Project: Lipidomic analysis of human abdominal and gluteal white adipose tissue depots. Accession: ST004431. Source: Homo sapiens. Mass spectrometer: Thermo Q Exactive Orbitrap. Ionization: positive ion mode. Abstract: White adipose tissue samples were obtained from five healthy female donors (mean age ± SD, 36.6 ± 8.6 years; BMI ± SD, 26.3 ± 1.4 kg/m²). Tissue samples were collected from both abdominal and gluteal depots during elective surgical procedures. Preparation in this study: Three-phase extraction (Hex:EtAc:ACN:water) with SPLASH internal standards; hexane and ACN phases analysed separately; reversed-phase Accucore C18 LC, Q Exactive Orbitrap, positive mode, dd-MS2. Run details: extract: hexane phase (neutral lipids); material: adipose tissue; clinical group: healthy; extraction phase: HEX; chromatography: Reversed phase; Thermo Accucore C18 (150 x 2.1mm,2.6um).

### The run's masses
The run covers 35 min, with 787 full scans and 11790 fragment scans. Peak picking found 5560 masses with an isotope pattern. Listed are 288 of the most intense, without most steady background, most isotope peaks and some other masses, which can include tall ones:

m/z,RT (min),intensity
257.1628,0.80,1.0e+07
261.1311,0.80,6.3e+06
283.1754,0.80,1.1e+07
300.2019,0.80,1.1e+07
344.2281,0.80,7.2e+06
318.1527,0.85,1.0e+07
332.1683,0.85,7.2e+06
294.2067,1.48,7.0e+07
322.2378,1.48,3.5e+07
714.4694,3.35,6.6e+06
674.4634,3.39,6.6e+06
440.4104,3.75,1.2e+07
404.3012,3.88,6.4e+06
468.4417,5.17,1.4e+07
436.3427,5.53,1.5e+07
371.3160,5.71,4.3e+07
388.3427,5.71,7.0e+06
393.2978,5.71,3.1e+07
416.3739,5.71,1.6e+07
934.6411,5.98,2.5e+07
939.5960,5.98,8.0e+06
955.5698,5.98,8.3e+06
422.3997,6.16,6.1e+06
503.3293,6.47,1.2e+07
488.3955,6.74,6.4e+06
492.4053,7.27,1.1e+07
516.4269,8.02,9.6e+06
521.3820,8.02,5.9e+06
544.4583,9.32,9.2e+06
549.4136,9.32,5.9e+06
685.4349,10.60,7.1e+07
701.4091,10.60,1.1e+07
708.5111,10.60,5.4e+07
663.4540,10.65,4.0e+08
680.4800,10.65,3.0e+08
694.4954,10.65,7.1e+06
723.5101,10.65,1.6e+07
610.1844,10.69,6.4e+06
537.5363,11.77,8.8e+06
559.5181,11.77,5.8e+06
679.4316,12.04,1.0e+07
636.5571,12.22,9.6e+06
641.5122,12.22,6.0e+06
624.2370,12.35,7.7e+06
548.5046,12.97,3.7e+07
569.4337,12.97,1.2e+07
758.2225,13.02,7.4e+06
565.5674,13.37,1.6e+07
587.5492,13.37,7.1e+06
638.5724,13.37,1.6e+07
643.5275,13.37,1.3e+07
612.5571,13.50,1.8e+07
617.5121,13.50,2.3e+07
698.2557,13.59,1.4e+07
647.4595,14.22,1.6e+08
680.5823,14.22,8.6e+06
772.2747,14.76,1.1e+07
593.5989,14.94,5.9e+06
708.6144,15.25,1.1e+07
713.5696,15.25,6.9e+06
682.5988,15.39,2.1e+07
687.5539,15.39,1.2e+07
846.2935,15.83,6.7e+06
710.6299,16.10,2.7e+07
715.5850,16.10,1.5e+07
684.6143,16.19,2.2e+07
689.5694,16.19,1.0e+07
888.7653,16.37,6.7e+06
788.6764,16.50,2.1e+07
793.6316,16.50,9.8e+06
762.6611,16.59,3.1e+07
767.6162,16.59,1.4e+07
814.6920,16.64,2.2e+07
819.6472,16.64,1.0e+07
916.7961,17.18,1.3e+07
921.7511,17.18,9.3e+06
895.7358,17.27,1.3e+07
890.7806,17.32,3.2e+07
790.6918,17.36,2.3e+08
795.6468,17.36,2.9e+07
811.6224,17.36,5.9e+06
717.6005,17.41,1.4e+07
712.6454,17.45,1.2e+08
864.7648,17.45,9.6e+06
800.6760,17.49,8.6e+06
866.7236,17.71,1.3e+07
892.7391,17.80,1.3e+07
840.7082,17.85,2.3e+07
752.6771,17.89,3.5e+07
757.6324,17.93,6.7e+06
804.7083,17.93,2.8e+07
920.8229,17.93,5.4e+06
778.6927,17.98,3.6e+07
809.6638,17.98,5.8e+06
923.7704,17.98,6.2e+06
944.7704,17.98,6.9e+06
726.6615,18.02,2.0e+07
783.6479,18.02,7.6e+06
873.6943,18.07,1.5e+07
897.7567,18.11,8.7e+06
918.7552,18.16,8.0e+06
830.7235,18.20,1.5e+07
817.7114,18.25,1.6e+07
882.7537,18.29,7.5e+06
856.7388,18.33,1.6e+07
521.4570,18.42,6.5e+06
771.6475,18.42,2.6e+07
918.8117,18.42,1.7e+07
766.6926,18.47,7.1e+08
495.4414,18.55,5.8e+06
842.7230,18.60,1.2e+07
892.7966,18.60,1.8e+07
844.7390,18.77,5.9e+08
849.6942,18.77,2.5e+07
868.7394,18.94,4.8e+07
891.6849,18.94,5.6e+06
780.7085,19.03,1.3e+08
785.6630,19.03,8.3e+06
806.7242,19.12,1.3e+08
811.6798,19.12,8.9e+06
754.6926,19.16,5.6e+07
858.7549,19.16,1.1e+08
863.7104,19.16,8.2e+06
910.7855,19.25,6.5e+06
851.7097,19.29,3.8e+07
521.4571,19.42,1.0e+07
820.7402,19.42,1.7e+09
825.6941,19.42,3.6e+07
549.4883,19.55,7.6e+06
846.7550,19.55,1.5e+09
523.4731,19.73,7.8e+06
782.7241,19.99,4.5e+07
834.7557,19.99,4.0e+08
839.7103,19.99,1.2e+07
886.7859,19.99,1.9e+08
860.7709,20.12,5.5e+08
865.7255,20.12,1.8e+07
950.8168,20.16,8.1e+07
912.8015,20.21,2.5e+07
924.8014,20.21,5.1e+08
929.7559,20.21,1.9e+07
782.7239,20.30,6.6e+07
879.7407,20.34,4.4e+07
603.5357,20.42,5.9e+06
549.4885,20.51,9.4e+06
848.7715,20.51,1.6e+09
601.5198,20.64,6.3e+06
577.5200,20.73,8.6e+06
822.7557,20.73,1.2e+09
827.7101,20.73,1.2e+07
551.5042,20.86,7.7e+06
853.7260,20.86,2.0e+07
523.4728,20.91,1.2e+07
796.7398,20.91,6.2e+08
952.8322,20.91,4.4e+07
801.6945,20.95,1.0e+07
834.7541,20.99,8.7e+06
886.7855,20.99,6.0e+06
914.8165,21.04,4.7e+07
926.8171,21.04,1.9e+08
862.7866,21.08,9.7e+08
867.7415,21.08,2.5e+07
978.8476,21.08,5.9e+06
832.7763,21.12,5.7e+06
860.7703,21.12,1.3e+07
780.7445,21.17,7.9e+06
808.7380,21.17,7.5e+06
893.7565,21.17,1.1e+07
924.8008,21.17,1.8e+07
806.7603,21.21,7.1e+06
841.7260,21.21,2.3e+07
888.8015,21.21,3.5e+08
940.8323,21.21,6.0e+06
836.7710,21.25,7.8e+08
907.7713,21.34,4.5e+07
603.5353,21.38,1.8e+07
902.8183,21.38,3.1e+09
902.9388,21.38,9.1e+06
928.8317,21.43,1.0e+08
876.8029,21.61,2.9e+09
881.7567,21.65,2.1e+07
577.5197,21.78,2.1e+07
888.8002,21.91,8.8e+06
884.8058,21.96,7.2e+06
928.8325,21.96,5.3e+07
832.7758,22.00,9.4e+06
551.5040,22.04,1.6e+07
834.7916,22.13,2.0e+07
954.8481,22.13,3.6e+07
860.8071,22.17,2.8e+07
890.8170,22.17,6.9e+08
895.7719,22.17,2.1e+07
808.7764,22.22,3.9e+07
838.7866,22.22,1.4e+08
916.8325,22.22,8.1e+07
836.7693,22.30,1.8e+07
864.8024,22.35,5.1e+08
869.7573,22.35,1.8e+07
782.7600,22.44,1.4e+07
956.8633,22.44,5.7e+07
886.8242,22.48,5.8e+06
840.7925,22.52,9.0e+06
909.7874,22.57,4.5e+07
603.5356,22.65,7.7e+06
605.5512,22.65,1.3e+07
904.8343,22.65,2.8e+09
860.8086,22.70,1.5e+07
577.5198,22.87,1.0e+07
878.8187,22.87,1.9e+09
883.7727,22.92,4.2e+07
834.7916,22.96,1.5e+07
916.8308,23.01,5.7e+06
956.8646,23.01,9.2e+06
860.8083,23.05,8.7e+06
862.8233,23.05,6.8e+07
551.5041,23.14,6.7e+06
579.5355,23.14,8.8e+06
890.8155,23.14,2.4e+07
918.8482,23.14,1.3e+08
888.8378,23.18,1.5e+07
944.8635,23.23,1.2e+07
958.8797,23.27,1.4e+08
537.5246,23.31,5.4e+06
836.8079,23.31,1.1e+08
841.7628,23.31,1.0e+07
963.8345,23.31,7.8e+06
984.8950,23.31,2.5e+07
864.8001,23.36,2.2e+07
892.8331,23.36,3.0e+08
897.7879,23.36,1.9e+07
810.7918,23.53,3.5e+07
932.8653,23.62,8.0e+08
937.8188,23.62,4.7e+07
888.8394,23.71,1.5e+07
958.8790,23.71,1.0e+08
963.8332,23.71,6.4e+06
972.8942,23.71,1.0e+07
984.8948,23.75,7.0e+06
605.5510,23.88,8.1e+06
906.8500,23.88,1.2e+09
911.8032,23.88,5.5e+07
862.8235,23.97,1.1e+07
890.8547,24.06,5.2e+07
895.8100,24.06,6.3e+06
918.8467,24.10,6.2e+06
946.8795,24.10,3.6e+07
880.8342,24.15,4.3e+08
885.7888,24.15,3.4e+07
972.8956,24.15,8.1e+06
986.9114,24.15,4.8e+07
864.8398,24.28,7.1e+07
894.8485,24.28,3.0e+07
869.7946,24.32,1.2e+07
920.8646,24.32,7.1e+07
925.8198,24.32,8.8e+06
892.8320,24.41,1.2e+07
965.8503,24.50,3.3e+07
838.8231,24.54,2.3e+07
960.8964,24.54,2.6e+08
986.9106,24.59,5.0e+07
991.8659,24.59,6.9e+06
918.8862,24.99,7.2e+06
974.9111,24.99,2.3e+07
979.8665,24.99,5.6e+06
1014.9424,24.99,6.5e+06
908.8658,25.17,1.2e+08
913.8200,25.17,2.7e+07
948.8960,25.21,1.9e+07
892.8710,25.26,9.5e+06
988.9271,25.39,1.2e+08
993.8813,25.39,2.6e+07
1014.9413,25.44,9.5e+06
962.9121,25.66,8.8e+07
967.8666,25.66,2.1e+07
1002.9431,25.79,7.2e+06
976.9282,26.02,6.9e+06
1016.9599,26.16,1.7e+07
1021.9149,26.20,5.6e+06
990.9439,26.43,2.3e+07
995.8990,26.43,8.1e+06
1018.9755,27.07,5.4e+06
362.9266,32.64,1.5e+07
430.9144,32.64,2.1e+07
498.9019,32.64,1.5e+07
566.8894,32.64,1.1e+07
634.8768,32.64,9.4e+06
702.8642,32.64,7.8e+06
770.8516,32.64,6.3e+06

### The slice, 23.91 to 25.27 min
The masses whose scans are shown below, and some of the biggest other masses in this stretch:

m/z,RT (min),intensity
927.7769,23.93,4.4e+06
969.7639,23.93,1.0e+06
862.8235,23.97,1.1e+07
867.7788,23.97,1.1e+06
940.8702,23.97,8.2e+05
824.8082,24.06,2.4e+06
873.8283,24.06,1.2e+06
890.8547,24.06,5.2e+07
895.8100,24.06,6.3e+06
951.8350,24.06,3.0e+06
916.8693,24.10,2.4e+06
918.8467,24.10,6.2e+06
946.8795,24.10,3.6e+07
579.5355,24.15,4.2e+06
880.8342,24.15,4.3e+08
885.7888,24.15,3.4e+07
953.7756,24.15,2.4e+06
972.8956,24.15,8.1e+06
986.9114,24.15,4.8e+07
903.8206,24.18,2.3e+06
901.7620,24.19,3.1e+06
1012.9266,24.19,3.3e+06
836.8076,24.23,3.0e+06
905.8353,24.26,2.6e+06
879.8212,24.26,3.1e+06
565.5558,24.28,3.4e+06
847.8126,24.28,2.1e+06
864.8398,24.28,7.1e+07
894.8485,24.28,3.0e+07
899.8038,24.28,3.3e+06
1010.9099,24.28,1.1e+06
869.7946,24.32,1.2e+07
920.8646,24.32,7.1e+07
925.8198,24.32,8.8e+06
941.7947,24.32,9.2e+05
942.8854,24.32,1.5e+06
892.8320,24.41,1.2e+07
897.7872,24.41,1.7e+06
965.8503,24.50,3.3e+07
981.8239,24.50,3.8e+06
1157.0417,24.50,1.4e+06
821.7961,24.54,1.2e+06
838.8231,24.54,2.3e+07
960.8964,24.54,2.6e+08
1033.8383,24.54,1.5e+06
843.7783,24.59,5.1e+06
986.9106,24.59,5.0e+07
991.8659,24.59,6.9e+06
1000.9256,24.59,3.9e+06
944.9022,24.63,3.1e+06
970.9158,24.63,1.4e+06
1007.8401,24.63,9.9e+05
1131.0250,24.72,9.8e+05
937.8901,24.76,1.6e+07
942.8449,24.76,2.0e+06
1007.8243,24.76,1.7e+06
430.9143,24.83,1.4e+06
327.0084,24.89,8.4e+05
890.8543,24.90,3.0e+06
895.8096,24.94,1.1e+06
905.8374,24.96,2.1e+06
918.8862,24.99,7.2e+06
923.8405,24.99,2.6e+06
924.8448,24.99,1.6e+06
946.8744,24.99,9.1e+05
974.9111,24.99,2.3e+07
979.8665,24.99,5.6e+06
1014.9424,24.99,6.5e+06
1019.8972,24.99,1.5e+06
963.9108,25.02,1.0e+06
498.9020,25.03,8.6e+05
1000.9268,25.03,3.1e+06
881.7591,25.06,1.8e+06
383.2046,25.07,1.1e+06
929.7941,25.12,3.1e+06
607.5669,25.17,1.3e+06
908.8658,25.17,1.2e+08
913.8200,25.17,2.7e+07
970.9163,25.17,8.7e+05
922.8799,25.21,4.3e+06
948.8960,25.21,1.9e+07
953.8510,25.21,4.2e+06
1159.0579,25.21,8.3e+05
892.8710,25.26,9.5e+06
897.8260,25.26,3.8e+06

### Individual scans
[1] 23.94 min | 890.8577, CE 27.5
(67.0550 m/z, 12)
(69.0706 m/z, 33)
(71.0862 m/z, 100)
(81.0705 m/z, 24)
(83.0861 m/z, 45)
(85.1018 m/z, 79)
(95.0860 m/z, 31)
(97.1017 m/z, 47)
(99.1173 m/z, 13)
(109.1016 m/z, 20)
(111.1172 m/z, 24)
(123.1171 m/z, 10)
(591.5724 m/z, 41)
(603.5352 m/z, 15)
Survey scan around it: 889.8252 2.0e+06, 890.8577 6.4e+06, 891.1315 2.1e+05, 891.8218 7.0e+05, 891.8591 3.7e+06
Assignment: Ion formula probably C57H112NO5+.
Assigned peaks: 591.5724 = C39H75O3+; 123.1171 = C9H15+; 111.1172 = C8H15+; 109.1016 = C8H13+; 99.1173 = C7H15+; 97.1017 = C7H13+; 95.0860 = C7H11+; 85.1018 = C6H13+; 83.0861 = C6H11+; 81.0705 = C6H9+; 71.0862 = C5H11+; 69.0706 = C5H9+; 67.0550 = C5H7+

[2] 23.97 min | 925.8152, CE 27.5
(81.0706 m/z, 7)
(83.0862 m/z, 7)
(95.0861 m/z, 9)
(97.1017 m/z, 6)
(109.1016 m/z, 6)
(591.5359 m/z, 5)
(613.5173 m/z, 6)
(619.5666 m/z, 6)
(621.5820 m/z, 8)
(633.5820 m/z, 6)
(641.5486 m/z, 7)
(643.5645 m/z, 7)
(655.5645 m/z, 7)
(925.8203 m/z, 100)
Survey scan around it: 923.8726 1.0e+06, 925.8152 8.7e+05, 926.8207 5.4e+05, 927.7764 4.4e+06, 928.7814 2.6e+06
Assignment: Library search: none. Formula: undetermined. Low-mass fragments fit 109.1016 C8H13+, 97.1017 C7H13+, 95.0861 C7H11+, 83.0862 C6H11+, 81.0706 C6H9+.

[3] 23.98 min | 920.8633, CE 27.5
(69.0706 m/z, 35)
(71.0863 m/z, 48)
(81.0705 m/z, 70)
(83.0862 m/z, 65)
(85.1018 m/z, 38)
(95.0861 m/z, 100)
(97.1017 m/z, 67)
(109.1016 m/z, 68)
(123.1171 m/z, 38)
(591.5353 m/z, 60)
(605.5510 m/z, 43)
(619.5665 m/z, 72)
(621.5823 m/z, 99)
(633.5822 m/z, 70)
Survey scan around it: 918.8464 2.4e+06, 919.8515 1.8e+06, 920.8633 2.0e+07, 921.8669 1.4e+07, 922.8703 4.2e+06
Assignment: triacylglycerol; TG 55:1; C58H110O6; [M+NH4]+.
Assigned peaks: 633.5822 = C41H77O4+; 621.5823 = C40H77O4+; 619.5665 = C40H75O4+; 605.5510 = C39H73O4+; 591.5353 = C38H71O4+; 123.1171 = C9H15+; 109.1016 = C8H13+; 97.1017 = C7H13+; 95.0861 = C7H11+; 85.1018 = C6H13+; 83.0862 = C6H11+; 81.0705 = C6H9+; 71.0863 = C5H11+; 69.0706 = C5H9+

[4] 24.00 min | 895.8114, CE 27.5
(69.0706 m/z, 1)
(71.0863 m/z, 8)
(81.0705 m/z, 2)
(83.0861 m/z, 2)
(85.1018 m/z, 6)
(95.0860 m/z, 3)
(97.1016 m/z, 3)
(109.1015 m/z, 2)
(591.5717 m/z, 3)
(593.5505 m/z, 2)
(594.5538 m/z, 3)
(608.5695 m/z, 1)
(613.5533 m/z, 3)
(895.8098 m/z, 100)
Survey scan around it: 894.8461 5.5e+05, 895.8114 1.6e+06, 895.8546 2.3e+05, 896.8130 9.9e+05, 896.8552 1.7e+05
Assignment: Elutes with scan 1, and the two masses fit one molecule, C57H108O5, as [M+NH4]+ there and [M+Na]+ here. The ion is then C57H108NaO5+.
Assigned peaks: 895.8098 = C57H108NaO5+ precursor; 613.5533 = C39H74NaO3+; 593.5505 = C36H74NaO4+; 109.1015 = C8H13+; 97.1016 = C7H13+; 95.0860 = C7H11+; 85.1018 = C6H13+; 83.0861 = C6H11+; 81.0705 = C6H9+; 71.0863 = C5H11+; 69.0706 = C5H9+

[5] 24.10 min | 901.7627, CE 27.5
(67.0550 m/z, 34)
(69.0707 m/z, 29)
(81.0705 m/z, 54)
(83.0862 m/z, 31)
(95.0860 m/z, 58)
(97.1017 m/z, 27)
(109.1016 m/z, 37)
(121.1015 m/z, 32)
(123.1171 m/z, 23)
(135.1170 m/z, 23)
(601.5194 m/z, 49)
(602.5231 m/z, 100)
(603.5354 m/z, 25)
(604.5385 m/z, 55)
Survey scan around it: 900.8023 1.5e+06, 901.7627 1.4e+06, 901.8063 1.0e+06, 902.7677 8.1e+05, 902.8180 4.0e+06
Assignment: The ion is C55H106KO6+. This ion alone may not settle the call.
Assigned peaks: 603.5354 = C39H71O4+; 123.1171 = C9H15+; 109.1016 = C8H13+; 97.1017 = C7H13+; 95.0860 = C7H11+; 83.0862 = C6H11+; 81.0705 = C6H9+; 69.0707 = C5H9+; 67.0550 = C5H7+

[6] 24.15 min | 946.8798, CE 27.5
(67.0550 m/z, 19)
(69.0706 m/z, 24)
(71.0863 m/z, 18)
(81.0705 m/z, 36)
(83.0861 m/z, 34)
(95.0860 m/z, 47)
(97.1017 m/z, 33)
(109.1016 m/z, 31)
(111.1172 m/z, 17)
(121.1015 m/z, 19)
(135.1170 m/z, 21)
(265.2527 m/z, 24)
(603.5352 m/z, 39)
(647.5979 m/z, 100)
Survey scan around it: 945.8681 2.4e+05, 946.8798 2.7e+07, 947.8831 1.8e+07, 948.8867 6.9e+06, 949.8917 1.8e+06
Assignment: Level 3: TG 57:2 | C60H112O6 | [M+NH4]+.
Assigned peaks: 647.5979 = C42H79O4+; 603.5352 = C39H71O4+; 265.2527 = C18H33O+; 111.1172 = C8H15+; 109.1016 = C8H13+; 97.1017 = C7H13+; 95.0860 = C7H11+; 83.0861 = C6H11+; 81.0705 = C6H9+; 71.0863 = C5H11+; 69.0706 = C5H9+; 67.0550 = C5H7+

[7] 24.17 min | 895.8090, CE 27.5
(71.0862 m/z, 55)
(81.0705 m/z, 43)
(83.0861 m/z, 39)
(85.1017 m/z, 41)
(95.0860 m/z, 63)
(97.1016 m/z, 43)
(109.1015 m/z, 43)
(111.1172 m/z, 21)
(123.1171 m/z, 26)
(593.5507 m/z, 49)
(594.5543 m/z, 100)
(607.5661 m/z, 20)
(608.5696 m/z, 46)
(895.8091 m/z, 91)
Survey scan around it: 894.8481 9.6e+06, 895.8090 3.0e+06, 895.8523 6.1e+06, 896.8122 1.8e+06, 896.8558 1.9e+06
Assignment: This mass peaks at the same time as that of scan 1, and together they fit one molecule, C57H108O5, as [M+NH4]+ there and [M+Na]+ here. The ion is then C57H108NaO5+.
Assigned peaks: 895.8091 = C57H108NaO5+ precursor; 607.5661 = C37H76NaO4+; 123.1171 = C9H15+; 111.1172 = C8H15+; 109.1015 = C8H13+; 97.1016 = C7H13+; 95.0860 = C7H11+; 85.1017 = C6H13+; 83.0861 = C6H11+; 81.0705 = C6H9+; 71.0862 = C5H11+

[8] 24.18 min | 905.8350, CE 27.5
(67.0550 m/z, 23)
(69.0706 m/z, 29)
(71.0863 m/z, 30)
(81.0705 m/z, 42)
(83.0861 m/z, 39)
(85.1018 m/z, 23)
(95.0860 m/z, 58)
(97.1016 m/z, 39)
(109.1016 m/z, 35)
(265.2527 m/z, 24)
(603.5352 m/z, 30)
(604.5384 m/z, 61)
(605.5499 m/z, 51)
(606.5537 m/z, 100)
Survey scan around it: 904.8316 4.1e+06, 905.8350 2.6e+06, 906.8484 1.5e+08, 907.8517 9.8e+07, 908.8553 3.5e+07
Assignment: The ion is C57H110NO6+. What was isolated is the M+1 isotope of that ion.

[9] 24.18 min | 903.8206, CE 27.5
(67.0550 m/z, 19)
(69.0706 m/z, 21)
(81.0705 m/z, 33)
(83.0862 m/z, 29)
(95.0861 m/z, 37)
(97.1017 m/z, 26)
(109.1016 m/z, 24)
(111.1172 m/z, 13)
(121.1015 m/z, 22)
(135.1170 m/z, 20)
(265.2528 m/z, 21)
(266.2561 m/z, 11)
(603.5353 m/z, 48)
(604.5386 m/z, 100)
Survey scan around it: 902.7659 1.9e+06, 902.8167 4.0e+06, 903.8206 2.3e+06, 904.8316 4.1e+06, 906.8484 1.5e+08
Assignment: The ion is C57H108NO6+. What was isolated is the M+1 isotope of that ion.

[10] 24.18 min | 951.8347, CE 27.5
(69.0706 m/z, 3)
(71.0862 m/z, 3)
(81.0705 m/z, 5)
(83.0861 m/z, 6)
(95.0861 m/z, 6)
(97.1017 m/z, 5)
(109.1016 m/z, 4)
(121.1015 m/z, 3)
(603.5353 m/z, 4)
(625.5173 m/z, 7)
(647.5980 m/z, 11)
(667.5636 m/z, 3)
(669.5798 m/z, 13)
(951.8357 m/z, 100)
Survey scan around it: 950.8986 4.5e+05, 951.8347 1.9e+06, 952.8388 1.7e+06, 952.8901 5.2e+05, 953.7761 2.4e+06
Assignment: Appears at about the same time as scan 6, and the two masses fit one molecule, C60H112O6, as [M+NH4]+ there and [M+Na]+ here. So this ion is probably C60H112NaO6+.
Assigned peaks: 951.8357 = C60H112NaO6+ precursor; 669.5798 = C42H78NaO4+; 625.5173 = C39H70NaO4+; 109.1016 = C8H13+; 97.1017 = C7H13+; 95.0861 = C7H11+; 83.0861 = C6H11+; 81.0705 = C6H9+; 71.0862 = C5H11+; 69.0706 = C5H9+

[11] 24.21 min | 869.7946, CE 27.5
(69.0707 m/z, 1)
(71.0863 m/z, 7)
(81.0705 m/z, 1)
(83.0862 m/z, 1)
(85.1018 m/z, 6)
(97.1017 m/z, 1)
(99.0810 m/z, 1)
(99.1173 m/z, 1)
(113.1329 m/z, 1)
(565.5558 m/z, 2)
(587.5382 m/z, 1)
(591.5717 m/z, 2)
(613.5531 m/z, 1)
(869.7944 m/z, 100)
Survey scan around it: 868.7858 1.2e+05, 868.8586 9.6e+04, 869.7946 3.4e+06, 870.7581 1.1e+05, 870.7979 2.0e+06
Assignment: Ion formula probably C55H106NaO5+.
Assigned peaks: 869.7944 = C55H106NaO5+ precursor; 587.5382 = C37H72NaO3+; 565.5558 = C37H73O3+; 113.1329 = C8H17+; 99.1173 = C7H15+; 99.0810 = C6H11O+; 97.1017 = C7H13+; 85.1018 = C6H13+; 83.0862 = C6H11+; 81.0705 = C6H9+; 71.0863 = C5H11+; 69.0707 = C5H9+

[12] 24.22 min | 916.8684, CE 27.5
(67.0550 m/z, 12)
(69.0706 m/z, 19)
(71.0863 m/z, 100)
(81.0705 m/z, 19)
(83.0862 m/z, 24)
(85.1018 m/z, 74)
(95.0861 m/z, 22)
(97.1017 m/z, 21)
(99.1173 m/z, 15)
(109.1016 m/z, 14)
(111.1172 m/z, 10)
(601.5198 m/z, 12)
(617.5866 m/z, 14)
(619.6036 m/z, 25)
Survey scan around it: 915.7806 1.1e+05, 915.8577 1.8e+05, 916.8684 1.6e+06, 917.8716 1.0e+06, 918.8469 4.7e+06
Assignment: Ion formula probably C59H114NO5+.
Assigned peaks: 619.6036 = C41H79O3+; 111.1172 = C8H15+; 109.1016 = C8H13+; 99.1173 = C7H15+; 97.1017 = C7H13+; 95.0861 = C7H11+; 85.1018 = C6H13+; 83.0862 = C6H11+; 81.0705 = C6H9+; 71.0863 = C5H11+; 69.0706 = C5H9+; 67.0550 = C5H7+

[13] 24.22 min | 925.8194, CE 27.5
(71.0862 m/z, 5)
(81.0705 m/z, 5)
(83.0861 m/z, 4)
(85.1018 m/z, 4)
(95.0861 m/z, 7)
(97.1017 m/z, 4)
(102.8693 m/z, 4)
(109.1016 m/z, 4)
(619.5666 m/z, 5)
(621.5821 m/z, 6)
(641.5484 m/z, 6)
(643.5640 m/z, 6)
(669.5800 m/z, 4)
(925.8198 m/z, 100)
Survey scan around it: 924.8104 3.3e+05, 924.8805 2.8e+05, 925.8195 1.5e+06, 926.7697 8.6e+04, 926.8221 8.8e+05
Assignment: This mass peaks at the same time as that of scan 3, and the two masses fit one molecule, C58H110O6, as [M+NH4]+ there and [M+Na]+ here. So this ion is probably C58H110NaO6+.
Assigned peaks: 925.8198 = C58H110NaO6+ precursor; 669.5800 = C42H78NaO4+; 643.5640 = C40H76NaO4+; 641.5484 = C40H74NaO4+; 109.1016 = C8H13+; 97.1017 = C7H13+; 95.0861 = C7H11+; 85.1018 = C6H13+; 83.0861 = C6H11+; 81.0705 = C6H9+; 71.0862 = C5H11+

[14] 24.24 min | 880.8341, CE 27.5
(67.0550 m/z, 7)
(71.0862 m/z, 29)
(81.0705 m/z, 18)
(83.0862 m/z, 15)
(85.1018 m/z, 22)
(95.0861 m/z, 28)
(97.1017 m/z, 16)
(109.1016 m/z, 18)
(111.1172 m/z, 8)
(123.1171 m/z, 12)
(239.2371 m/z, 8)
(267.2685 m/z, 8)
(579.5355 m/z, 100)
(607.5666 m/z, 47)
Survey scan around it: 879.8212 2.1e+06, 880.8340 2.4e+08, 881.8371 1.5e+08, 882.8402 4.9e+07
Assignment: Comes out with scan 5, and together they fit one molecule, C55H106O6, as [M+K]+ there and [M+NH4]+ here. [M+NH4]+ of TG 52:0, C55H106O6 (rule-based lipid annotation).
Assigned peaks: 607.5666 = C39H75O4+; 579.5355 = C37H71O4+; 267.2685 = C18H35O+; 239.2371 = C16H31O+; 123.1171 = C9H15+; 111.1172 = C8H15+; 109.1016 = C8H13+; 97.1017 = C7H13+; 95.0861 = C7H11+; 85.1018 = C6H13+; 83.0862 = C6H11+; 81.0705 = C6H9+; 71.0862 = C5H11+; 67.0550 = C5H7+

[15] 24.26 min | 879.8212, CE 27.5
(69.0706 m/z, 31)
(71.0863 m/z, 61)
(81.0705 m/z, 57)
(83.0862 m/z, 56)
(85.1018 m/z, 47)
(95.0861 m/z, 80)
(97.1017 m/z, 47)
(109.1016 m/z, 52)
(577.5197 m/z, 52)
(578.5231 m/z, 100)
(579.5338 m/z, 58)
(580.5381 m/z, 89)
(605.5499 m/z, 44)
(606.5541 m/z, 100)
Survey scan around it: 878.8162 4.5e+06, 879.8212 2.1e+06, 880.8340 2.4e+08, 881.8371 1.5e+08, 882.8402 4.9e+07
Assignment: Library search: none. Formula: undetermined. Low-mass fragments fit 109.1016 C8H13+, 97.1017 C7H13+, 95.0861 C7H11+, 85.1018 C6H13+, 83.0862 C6H11+, 81.0705 C6H9+, 71.0863 C5H11+, 69.0706 C5H9+.

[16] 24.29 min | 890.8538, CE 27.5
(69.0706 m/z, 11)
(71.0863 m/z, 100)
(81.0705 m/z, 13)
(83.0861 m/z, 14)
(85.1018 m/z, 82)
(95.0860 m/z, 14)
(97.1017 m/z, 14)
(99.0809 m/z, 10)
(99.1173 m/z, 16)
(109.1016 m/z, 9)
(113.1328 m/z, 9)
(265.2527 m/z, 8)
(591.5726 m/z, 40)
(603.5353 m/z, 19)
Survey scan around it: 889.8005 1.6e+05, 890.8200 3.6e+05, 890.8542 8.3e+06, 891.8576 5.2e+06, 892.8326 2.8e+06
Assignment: Ion formula probably C57H112NO5+.
Assigned peaks: 591.5726 = C39H75O3+; 265.2527 = C18H33O+; 113.1328 = C8H17+; 109.1016 = C8H13+; 99.1173 = C7H15+; 99.0809 = C6H11O+; 97.1017 = C7H13+; 95.0860 = C7H11+; 85.1018 = C6H13+; 83.0861 = C6H11+; 81.0705 = C6H9+; 71.0863 = C5H11+; 69.0706 = C5H9+

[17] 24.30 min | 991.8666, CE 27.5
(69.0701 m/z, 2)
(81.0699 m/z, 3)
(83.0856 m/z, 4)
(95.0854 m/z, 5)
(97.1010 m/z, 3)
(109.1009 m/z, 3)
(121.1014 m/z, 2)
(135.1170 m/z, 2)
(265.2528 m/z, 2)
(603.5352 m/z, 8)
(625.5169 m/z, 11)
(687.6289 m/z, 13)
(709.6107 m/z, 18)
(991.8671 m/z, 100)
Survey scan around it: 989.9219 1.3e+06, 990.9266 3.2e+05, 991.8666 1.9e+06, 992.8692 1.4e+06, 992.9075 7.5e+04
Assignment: The ion is C63H116NaO6+.
Assigned peaks: 991.8671 = C63H116NaO6+ precursor; 265.2528 = C18H33O+; 109.1009 = C8H13+; 97.1010 = C7H13+; 95.0854 = C7H11+; 83.0856 = C6H11+; 81.0699 = C6H9+; 69.0701 = C5H9+

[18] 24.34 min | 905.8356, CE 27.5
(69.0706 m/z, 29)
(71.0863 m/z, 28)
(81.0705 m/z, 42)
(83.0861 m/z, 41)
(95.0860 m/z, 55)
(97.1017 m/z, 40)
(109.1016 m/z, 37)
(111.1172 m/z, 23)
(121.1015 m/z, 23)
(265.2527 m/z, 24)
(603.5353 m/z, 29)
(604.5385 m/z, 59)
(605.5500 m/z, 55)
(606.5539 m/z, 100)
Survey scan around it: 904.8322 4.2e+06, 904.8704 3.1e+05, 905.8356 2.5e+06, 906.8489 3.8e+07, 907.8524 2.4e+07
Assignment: The ion is C57H110NO6+. What was isolated is the M+1 isotope of that ion.

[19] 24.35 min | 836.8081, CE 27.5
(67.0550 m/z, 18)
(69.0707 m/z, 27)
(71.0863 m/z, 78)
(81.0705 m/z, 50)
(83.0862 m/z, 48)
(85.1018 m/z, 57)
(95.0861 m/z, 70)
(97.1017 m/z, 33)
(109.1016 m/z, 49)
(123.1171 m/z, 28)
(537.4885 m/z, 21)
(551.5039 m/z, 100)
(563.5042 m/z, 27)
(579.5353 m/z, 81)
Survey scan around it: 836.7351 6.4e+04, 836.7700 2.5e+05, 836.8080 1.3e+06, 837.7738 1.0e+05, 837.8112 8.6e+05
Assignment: Likely formula C53H102O5 ([M+NH4]+, ion C53H106NO5+).
Assigned peaks: 579.5353 = C37H71O4+; 551.5039 = C35H67O4+; 537.4885 = C34H65O4+; 123.1171 = C9H15+; 109.1016 = C8H13+; 97.1017 = C7H13+; 95.0861 = C7H11+; 85.1018 = C6H13+; 83.0862 = C6H11+; 81.0705 = C6H9+; 71.0863 = C5H11+; 69.0707 = C5H9+; 67.0550 = C5H7+

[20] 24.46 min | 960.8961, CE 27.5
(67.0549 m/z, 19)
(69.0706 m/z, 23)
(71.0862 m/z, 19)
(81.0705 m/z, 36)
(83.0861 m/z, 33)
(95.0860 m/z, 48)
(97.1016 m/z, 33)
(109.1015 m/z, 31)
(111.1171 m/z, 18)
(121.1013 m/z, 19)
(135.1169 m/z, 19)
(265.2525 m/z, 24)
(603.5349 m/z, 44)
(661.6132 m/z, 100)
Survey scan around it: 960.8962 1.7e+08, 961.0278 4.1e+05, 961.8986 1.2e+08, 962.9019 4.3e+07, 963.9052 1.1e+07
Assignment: [M+NH4]+ of TG 58:2, C61H114O6 (rule-based lipid annotation).
Assigned peaks: 111.1171 = C8H15+; 109.1015 = C8H13+; 97.1016 = C7H13+; 95.0860 = C7H11+; 83.0861 = C6H11+; 81.0705 = C6H9+; 71.0862 = C5H11+; 69.0706 = C5H9+; 67.0549 = C5H7+

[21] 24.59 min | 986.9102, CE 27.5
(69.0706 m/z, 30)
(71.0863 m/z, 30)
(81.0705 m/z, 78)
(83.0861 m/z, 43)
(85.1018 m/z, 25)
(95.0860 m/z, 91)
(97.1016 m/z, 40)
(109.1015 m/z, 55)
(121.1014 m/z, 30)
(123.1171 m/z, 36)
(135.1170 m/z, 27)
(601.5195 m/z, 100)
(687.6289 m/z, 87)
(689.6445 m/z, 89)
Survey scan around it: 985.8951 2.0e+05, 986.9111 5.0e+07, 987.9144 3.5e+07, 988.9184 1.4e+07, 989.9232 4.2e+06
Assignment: This mass peaks at the same time as that of scan 17, and together they fit one molecule, C63H116O6, as [M+Na]+ there and [M+NH4]+ here. triacylglycerol; TG 60:3; C63H116O6; [M+NH4]+.
Assigned peaks: 687.6289 = C45H83O4+; 601.5195 = C39H69O4+; 123.1171 = C9H15+; 109.1015 = C8H13+; 97.1016 = C7H13+; 95.0860 = C7H11+; 85.1018 = C6H13+; 83.0861 = C6H11+; 81.0705 = C6H9+; 71.0863 = C5H11+; 69.0706 = C5H9+

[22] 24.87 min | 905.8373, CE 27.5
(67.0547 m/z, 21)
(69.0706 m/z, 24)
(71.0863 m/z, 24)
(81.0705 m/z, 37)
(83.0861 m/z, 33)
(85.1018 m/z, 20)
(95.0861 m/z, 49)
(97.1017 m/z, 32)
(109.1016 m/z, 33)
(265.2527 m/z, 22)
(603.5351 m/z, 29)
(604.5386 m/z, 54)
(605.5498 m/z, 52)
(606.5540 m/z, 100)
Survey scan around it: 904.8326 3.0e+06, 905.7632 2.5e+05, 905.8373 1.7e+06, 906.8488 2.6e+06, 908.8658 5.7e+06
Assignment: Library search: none. Formula: undetermined. Low-mass fragments fit 109.1016 C8H13+, 97.1017 C7H13+, 95.0861 C7H11+, 85.1018 C6H13+, 83.0861 C6H11+, 81.0705 C6H9+, 71.0863 C5H11+, 69.0706 C5H9+, 67.0547 C5H7+.

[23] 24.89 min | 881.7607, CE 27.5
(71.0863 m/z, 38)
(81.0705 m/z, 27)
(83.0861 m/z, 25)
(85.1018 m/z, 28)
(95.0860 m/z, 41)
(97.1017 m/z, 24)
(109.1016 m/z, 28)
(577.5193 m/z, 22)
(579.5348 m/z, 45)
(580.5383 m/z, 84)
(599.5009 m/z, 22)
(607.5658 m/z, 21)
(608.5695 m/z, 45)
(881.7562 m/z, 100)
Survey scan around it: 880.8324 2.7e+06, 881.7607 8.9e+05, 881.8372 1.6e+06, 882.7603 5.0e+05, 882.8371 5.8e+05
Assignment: The ion is C55H102NaO6+. This scan alone may not settle the call. The spectrum may be mixed.
Assigned peaks: 881.7562 = C55H102NaO6+ precursor; 607.5658 = C37H76NaO4+; 579.5348 = C35H72NaO4+; 577.5193 = C35H70NaO4+; 109.1016 = C8H13+; 97.1017 = C7H13+; 95.0860 = C7H11+; 85.1018 = C6H13+; 83.0861 = C6H11+; 81.0705 = C6H9+; 71.0863 = C5H11+

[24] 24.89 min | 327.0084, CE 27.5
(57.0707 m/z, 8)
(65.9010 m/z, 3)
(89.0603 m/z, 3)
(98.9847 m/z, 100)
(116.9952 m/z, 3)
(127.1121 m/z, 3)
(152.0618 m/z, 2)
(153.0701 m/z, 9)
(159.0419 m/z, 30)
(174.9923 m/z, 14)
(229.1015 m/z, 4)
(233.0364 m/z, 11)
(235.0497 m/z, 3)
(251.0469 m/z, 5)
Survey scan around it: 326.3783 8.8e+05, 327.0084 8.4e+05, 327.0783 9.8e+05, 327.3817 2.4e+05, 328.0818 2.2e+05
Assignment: Ion formula probably C9H19Cl3O4P+. The spectrum may be mixed.

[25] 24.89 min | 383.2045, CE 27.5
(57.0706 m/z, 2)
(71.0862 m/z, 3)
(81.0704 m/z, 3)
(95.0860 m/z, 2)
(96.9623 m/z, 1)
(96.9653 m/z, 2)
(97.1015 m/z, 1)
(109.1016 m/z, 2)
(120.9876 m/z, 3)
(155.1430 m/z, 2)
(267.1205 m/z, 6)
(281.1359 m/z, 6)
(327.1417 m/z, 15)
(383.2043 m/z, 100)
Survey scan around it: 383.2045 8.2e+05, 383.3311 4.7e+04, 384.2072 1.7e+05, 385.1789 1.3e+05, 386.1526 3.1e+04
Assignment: Likely Tributyl citrate, CCCCOC(=O)CC(O)(CC(=O)OCCCC)C(=O)OCCCC (C18H32O7, [M+Na]+).
Candidates for C18H32O7 [M+Na]+, with the chance of each: Tributyl citrate, CCCCOC(=O)CC(O)(CC(=O)OCCCC)C(=O)OCCCC (0.85); tris(2-methylpropyl) 2-hydroxypropane-1,2,3-tricarboxylate, CC(C)COC(=O)CC(O)(CC(=O)OCC(C)C)C(=O)OCC(C)C (0.06); something else (0.09)
Assigned peaks: 383.2043 = C18H32NaO7+ precursor; 327.1417 = C14H24NaO7+; 267.1205 = C12H20NaO5+; 155.1430 = C10H19O+; 109.1016 = C8H13+; 97.1015 = C7H13+; 95.0860 = C7H11+; 81.0704 = C6H9+; 71.0862 = C5H11+; 57.0706 = C4H9+ (piece *CCCC)

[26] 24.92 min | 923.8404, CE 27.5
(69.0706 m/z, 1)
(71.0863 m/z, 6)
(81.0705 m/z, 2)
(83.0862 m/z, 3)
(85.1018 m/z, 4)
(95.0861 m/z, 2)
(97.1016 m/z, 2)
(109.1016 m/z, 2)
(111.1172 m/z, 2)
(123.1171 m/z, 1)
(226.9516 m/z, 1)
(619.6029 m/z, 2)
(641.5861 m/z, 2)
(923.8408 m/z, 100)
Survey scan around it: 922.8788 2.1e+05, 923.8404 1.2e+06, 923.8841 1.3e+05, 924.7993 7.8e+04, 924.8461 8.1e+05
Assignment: Ion formula probably C59H112NaO5+.
Assigned peaks: 923.8408 = C59H112NaO5+ precursor; 641.5861 = C41H78NaO3+; 123.1171 = C9H15+; 111.1172 = C8H15+; 109.1016 = C8H13+; 97.1016 = C7H13+; 95.0861 = C7H11+; 85.1018 = C6H13+; 83.0862 = C6H11+; 81.0705 = C6H9+; 71.0863 = C5H11+; 69.0706 = C5H9+

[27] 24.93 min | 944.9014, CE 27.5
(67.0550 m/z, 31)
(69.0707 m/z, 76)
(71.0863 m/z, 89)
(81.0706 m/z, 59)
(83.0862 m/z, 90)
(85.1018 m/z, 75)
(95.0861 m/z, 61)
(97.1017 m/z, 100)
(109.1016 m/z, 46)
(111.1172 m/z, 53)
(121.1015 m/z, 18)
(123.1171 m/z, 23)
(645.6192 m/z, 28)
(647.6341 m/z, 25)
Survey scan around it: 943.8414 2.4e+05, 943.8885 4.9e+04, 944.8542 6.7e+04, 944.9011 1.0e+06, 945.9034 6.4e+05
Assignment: Ion formula probably C61H118NO5+.
Assigned peaks: 647.6341 = C43H83O3+; 645.6192 = C43H81O3+; 123.1171 = C9H15+; 111.1172 = C8H15+; 109.1016 = C8H13+; 97.1017 = C7H13+; 95.0861 = C7H11+; 85.1018 = C6H13+; 83.0862 = C6H11+; 81.0706 = C6H9+; 71.0863 = C5H11+; 69.0707 = C5H9+; 67.0550 = C5H7+

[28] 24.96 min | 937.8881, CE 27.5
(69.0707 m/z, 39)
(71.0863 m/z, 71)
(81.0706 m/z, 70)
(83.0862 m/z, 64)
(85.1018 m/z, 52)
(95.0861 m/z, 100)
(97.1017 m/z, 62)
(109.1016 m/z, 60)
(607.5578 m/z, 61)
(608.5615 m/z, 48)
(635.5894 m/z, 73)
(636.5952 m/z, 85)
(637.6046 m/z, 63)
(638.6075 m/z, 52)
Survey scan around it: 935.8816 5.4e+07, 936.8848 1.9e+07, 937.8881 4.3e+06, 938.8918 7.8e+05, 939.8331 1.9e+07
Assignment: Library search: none. Formula: undetermined. Low-mass fragments fit 109.1016 C8H13+, 97.1017 C7H13+, 95.0861 C7H11+, 85.1018 C6H13+, 83.0862 C6H11+, 81.0706 C6H9+, 71.0863 C5H11+, 69.0707 C5H9+.

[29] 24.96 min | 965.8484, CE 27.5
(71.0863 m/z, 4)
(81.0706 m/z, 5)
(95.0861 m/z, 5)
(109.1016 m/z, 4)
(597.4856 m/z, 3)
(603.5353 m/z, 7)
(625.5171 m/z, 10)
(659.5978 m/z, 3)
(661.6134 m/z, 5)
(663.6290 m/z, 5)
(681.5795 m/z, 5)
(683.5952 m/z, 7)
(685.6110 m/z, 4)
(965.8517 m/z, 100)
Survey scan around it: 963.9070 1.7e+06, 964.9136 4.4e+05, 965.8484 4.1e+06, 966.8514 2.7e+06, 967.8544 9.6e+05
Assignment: This mass peaks at the same time as that of scan 20, and together they fit one molecule, C61H114O6, as [M+NH4]+ there and [M+Na]+ here. The ion is then C61H114NaO6+.
Assigned peaks: 965.8517 = C61H114NaO6+ precursor; 685.6110 = C43H82NaO4+; 625.5171 = C39H70NaO4+; 109.1016 = C8H13+; 95.0861 = C7H11+; 81.0706 = C6H9+; 71.0863 = C5H11+

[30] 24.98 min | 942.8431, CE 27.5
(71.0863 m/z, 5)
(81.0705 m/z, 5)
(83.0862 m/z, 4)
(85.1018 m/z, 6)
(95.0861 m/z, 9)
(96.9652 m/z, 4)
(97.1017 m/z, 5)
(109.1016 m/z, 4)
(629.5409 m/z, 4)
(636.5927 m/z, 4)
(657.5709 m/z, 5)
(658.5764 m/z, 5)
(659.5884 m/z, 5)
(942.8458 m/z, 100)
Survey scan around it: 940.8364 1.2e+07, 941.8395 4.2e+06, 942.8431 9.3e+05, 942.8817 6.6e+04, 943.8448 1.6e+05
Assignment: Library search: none. Formula: undetermined. Low-mass fragments fit 109.1016 C8H13+, 97.1017 C7H13+, 95.0861 C7H11+, 85.1018 C6H13+, 83.0862 C6H11+, 81.0705 C6H9+, 71.0863 C5H11+.

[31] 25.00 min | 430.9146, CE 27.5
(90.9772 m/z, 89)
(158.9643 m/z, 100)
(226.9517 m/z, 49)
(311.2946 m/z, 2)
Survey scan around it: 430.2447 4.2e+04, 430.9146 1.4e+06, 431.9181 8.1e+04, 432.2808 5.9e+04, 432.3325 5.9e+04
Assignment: Likely salt cluster ion.

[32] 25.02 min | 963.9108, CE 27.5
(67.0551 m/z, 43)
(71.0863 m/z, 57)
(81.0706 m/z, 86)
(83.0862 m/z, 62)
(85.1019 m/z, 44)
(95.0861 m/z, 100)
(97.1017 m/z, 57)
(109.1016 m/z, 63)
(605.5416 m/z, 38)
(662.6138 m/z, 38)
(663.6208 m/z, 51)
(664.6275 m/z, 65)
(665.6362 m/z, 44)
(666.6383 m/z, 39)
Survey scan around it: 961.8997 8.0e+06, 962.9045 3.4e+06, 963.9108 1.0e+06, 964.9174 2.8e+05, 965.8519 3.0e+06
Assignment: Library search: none. Formula: undetermined. Low-mass fragments fit 109.1016 C8H13+, 97.1017 C7H13+, 95.0861 C7H11+, 85.1019 C6H13+, 83.0862 C6H11+, 81.0706 C6H9+, 71.0863 C5H11+, 67.0551 C5H7+.

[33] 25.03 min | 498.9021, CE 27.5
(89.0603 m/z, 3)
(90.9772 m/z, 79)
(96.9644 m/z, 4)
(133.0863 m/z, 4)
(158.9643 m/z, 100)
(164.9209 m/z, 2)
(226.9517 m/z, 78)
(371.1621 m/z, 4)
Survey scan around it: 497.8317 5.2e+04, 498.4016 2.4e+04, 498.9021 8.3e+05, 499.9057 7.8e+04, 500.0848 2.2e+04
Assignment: Likely salt cluster ion.

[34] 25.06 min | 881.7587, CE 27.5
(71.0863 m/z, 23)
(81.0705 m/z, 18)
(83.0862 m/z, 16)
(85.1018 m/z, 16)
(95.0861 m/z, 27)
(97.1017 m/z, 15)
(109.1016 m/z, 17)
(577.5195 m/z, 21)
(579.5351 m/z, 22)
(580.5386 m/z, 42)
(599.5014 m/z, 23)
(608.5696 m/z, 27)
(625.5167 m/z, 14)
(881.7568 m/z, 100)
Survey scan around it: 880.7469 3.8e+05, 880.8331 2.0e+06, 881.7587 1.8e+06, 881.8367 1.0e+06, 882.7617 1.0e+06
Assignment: Ion formula probably C55H102NaO6+.
Assigned peaks: 881.7568 = C55H102NaO6+ precursor; 599.5014 = C37H68NaO4+; 109.1016 = C8H13+; 97.1017 = C7H13+; 95.0861 = C7H11+; 85.1018 = C6H13+; 83.0862 = C6H11+; 81.0705 = C6H9+; 71.0863 = C5H11+

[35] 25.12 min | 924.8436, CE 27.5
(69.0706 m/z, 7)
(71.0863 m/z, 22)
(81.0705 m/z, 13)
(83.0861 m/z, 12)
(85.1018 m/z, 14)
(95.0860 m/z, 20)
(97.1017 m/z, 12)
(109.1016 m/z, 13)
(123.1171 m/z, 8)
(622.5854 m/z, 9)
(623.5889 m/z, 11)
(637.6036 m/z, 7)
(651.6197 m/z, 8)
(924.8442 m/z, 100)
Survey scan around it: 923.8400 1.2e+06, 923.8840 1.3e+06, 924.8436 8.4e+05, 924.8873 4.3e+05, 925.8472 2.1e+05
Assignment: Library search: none. Formula: undetermined. Low-mass fragments fit 123.1171 C9H15+, 109.1016 C8H13+, 97.1017 C7H13+, 95.0860 C7H11+, 85.1018 C6H13+, 83.0861 C6H11+, 81.0705 C6H9+, 71.0863 C5H11+, 69.0706 C5H9+.

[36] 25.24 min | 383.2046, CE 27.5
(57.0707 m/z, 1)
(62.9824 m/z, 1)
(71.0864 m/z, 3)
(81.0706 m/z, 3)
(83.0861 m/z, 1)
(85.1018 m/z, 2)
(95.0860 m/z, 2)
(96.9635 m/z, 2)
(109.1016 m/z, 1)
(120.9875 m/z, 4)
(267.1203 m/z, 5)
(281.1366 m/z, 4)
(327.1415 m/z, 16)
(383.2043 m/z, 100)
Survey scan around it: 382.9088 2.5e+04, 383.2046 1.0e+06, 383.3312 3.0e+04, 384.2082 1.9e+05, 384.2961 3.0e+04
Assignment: The ion is C18H32NaO7+.

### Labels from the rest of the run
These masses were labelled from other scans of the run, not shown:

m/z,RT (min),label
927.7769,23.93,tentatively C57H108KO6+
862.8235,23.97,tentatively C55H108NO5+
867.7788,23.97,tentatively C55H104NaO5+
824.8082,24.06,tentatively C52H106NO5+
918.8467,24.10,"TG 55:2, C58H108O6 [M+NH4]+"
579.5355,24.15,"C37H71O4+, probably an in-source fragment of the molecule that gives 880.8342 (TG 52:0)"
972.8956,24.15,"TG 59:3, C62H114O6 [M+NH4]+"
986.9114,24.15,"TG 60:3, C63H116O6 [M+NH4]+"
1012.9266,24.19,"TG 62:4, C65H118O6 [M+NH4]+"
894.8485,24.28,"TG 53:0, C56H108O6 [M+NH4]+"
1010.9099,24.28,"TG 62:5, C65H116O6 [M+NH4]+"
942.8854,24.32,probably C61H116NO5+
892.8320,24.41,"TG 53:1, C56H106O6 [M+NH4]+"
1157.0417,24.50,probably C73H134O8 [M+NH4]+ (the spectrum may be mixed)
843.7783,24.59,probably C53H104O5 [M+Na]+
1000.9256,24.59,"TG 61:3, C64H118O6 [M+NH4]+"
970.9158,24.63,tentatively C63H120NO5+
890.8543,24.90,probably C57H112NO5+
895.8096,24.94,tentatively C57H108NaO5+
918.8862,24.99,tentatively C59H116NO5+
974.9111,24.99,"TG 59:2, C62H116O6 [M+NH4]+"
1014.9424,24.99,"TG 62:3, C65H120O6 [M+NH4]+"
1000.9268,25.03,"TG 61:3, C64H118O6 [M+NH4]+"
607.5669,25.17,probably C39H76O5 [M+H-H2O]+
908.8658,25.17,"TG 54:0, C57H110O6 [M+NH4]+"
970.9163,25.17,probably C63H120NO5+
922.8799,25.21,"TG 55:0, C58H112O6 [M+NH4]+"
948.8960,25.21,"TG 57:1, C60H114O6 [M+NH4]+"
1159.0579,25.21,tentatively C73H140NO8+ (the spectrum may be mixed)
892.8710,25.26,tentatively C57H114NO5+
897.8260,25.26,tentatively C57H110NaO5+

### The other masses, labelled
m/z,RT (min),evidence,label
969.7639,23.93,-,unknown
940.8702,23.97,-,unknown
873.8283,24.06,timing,probably [M+H]+ of the molecule that gives 890.8547 (tentatively C57H108O5)
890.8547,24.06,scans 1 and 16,"tentatively C57H112NO5+, which with 873.8283 and 895.8100 fits [M+NH4]+ of C57H108O5"
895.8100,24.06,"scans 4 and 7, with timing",probably [M+Na]+ of the molecule that gives 890.8547 (tentatively C57H108O5)
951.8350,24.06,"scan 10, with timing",probably [M+Na]+ of the molecule that gives 946.8795 (TG 57:2)
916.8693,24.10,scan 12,tentatively C59H114NO5+
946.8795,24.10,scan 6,"TG 57:2, C60H112O6 [M+NH4]+"
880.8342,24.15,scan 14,"TG 52:0, C55H106O6 [M+NH4]+"
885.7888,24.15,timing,probably [M+Na]+ of the molecule that gives 880.8342 (TG 52:0)
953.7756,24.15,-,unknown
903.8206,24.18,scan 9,perhaps an isotope peak of C57H108NO6+
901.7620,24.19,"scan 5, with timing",probably [M+K]+ of the molecule that gives 880.8342 (TG 52:0)
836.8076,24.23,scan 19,probably C53H102O5 [M+NH4]+
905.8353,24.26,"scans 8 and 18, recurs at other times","perhaps an isotope peak of C57H110NO6+ (perhaps background, or a peak's tail)"
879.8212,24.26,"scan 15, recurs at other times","unknown (perhaps background, or a peak's tail)"
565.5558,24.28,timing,probably an in-source fragment of the molecule that gives 869.7946 (tentatively C55H106O5)
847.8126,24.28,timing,probably [M+H]+ of the molecule that gives 869.7946 (tentatively C55H106O5)
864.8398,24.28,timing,probably [M+NH4]+ of the molecule that gives 869.7946 (tentatively C55H106O5)
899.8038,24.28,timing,probably [M+Na]+ of the molecule that gives 894.8485 (TG 53:0)
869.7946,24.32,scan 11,"tentatively C55H106NaO5+, which with 847.8126, 864.8398 and 565.5558 fits [M+Na]+ of C55H106O5"
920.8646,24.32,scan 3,"TG 55:1, C58H110O6 [M+NH4]+"
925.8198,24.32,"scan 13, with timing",probably [M+Na]+ of the molecule that gives 920.8646 (TG 55:1)
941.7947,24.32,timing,probably [M+K]+ of the molecule that gives 920.8646 (TG 55:1)
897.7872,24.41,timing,probably [M+Na]+ of the molecule that gives 892.8320 (TG 53:1)
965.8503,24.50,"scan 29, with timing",probably [M+Na]+ of the molecule that gives 960.8964 (TG 58:2)
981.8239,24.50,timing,probably [M+K]+ of the molecule that gives 960.8964 (TG 58:2)
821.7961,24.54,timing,probably [M+H]+ of the molecule that gives 843.7783 (C53H104O5)
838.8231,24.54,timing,probably [M+NH4]+ of the molecule that gives 843.7783 (C53H104O5)
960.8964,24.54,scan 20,"TG 58:2, C61H114O6 [M+NH4]+"
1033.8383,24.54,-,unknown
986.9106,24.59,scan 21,"TG 60:3, C63H116O6 [M+NH4]+"
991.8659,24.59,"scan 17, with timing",probably [M+Na]+ of the molecule that gives 986.9106 (TG 60:3)
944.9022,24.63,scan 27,tentatively C61H118NO5+
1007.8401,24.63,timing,probably [M+K]+ of the molecule that gives 986.9106 (TG 60:3)
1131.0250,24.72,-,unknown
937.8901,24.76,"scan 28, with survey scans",probably an isotope peak of 934.8814
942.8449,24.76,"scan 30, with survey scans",probably an isotope peak of 939.8351
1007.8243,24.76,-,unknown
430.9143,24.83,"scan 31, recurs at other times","probably a salt cluster ion (perhaps background, or a peak's tail)"
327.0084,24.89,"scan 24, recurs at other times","tentatively C9H19Cl3O4P+ (the spectrum may be mixed) (perhaps background, or a peak's tail)"
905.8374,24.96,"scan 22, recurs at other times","unknown (perhaps background, or a peak's tail)"
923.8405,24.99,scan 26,tentatively C59H112NaO5+
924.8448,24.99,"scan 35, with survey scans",probably an isotope peak of 923.8405
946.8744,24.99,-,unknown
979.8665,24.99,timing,probably [M+Na]+ of the molecule that gives 974.9111 (TG 59:2)
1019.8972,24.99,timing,probably [M+Na]+ of the molecule that gives 1014.9424 (TG 62:3)
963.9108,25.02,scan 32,unknown
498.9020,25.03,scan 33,probably a salt cluster ion
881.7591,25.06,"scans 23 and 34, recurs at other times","probably C55H102NaO6+ (the spectrum may be mixed) (perhaps background, or a peak's tail)"
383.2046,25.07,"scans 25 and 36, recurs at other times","likely Tributyl citrate, C18H32O7 [M+Na]+, usually a lab contaminant (perhaps background, or a peak's tail)"
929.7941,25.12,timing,probably [M+K]+ of the molecule that gives 908.8658 (TG 54:0)
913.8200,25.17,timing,probably [M+Na]+ of the molecule that gives 908.8658 (TG 54:0)
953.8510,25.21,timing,probably [M+Na]+ of the molecule that gives 948.8960 (TG 57:1)

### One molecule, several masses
- At 24.06 min, 3 masses probably come from one molecule, C57H108O5: 890.8547 [M+NH4]+, 873.8283 [M+H]+ and 895.8100 [M+Na]+.
- At 24.10 min, 2 masses probably come from one molecule, TG 57:2 (C60H112O6): 946.8795 [M+NH4]+ and 951.8350 [M+Na]+.
- At 24.15 min, 4 masses probably come from one molecule, TG 52:0 (C55H106O6): 880.8342 [M+NH4]+, 885.7888 [M+Na]+, 901.7620 [M+K]+ and 579.5355 fragment.
- At 24.28 min, 2 masses probably come from one molecule, TG 53:0 (C56H108O6): 894.8485 [M+NH4]+ and 899.8038 [M+Na]+.
- At 24.32 min, 3 masses probably come from one molecule, TG 55:1 (C58H110O6): 920.8646 [M+NH4]+, 925.8198 [M+Na]+ and 941.7947 [M+K]+.
- At 24.32 min, 4 masses probably come from one molecule, C55H106O5: 869.7946 [M+Na]+, 847.8126 [M+H]+, 864.8398 [M+NH4]+ and 565.5558 fragment.
- At 24.41 min, 2 masses probably come from one molecule, TG 53:1 (C56H106O6): 892.8320 [M+NH4]+ and 897.7872 [M+Na]+.
- At 24.54 min, 3 masses probably come from one molecule, TG 58:2 (C61H114O6): 960.8964 [M+NH4]+, 965.8503 [M+Na]+ and 981.8239 [M+K]+.
- At 24.59 min, 3 masses probably come from one molecule, TG 60:3 (C63H116O6): 986.9106 [M+NH4]+, 991.8659 [M+Na]+ and 1007.8401 [M+K]+.
- At 24.59 min, 3 masses probably come from one molecule, C53H104O5: 843.7783 [M+Na]+, 821.7961 [M+H]+ and 838.8231 [M+NH4]+.
- At 24.99 min, 2 masses probably come from one molecule, TG 59:2 (C62H116O6): 974.9111 [M+NH4]+ and 979.8665 [M+Na]+.
- At 24.99 min, 2 masses probably come from one molecule, TG 62:3 (C65H120O6): 1014.9424 [M+NH4]+ and 1019.8972 [M+Na]+.
- At 25.17 min, 3 masses probably come from one molecule, TG 54:0 (C57H110O6): 908.8658 [M+NH4]+, 913.8200 [M+Na]+ and 929.7941 [M+K]+.
- At 25.21 min, 2 masses probably come from one molecule, TG 57:1 (C60H114O6): 948.8960 [M+NH4]+ and 953.8510 [M+Na]+.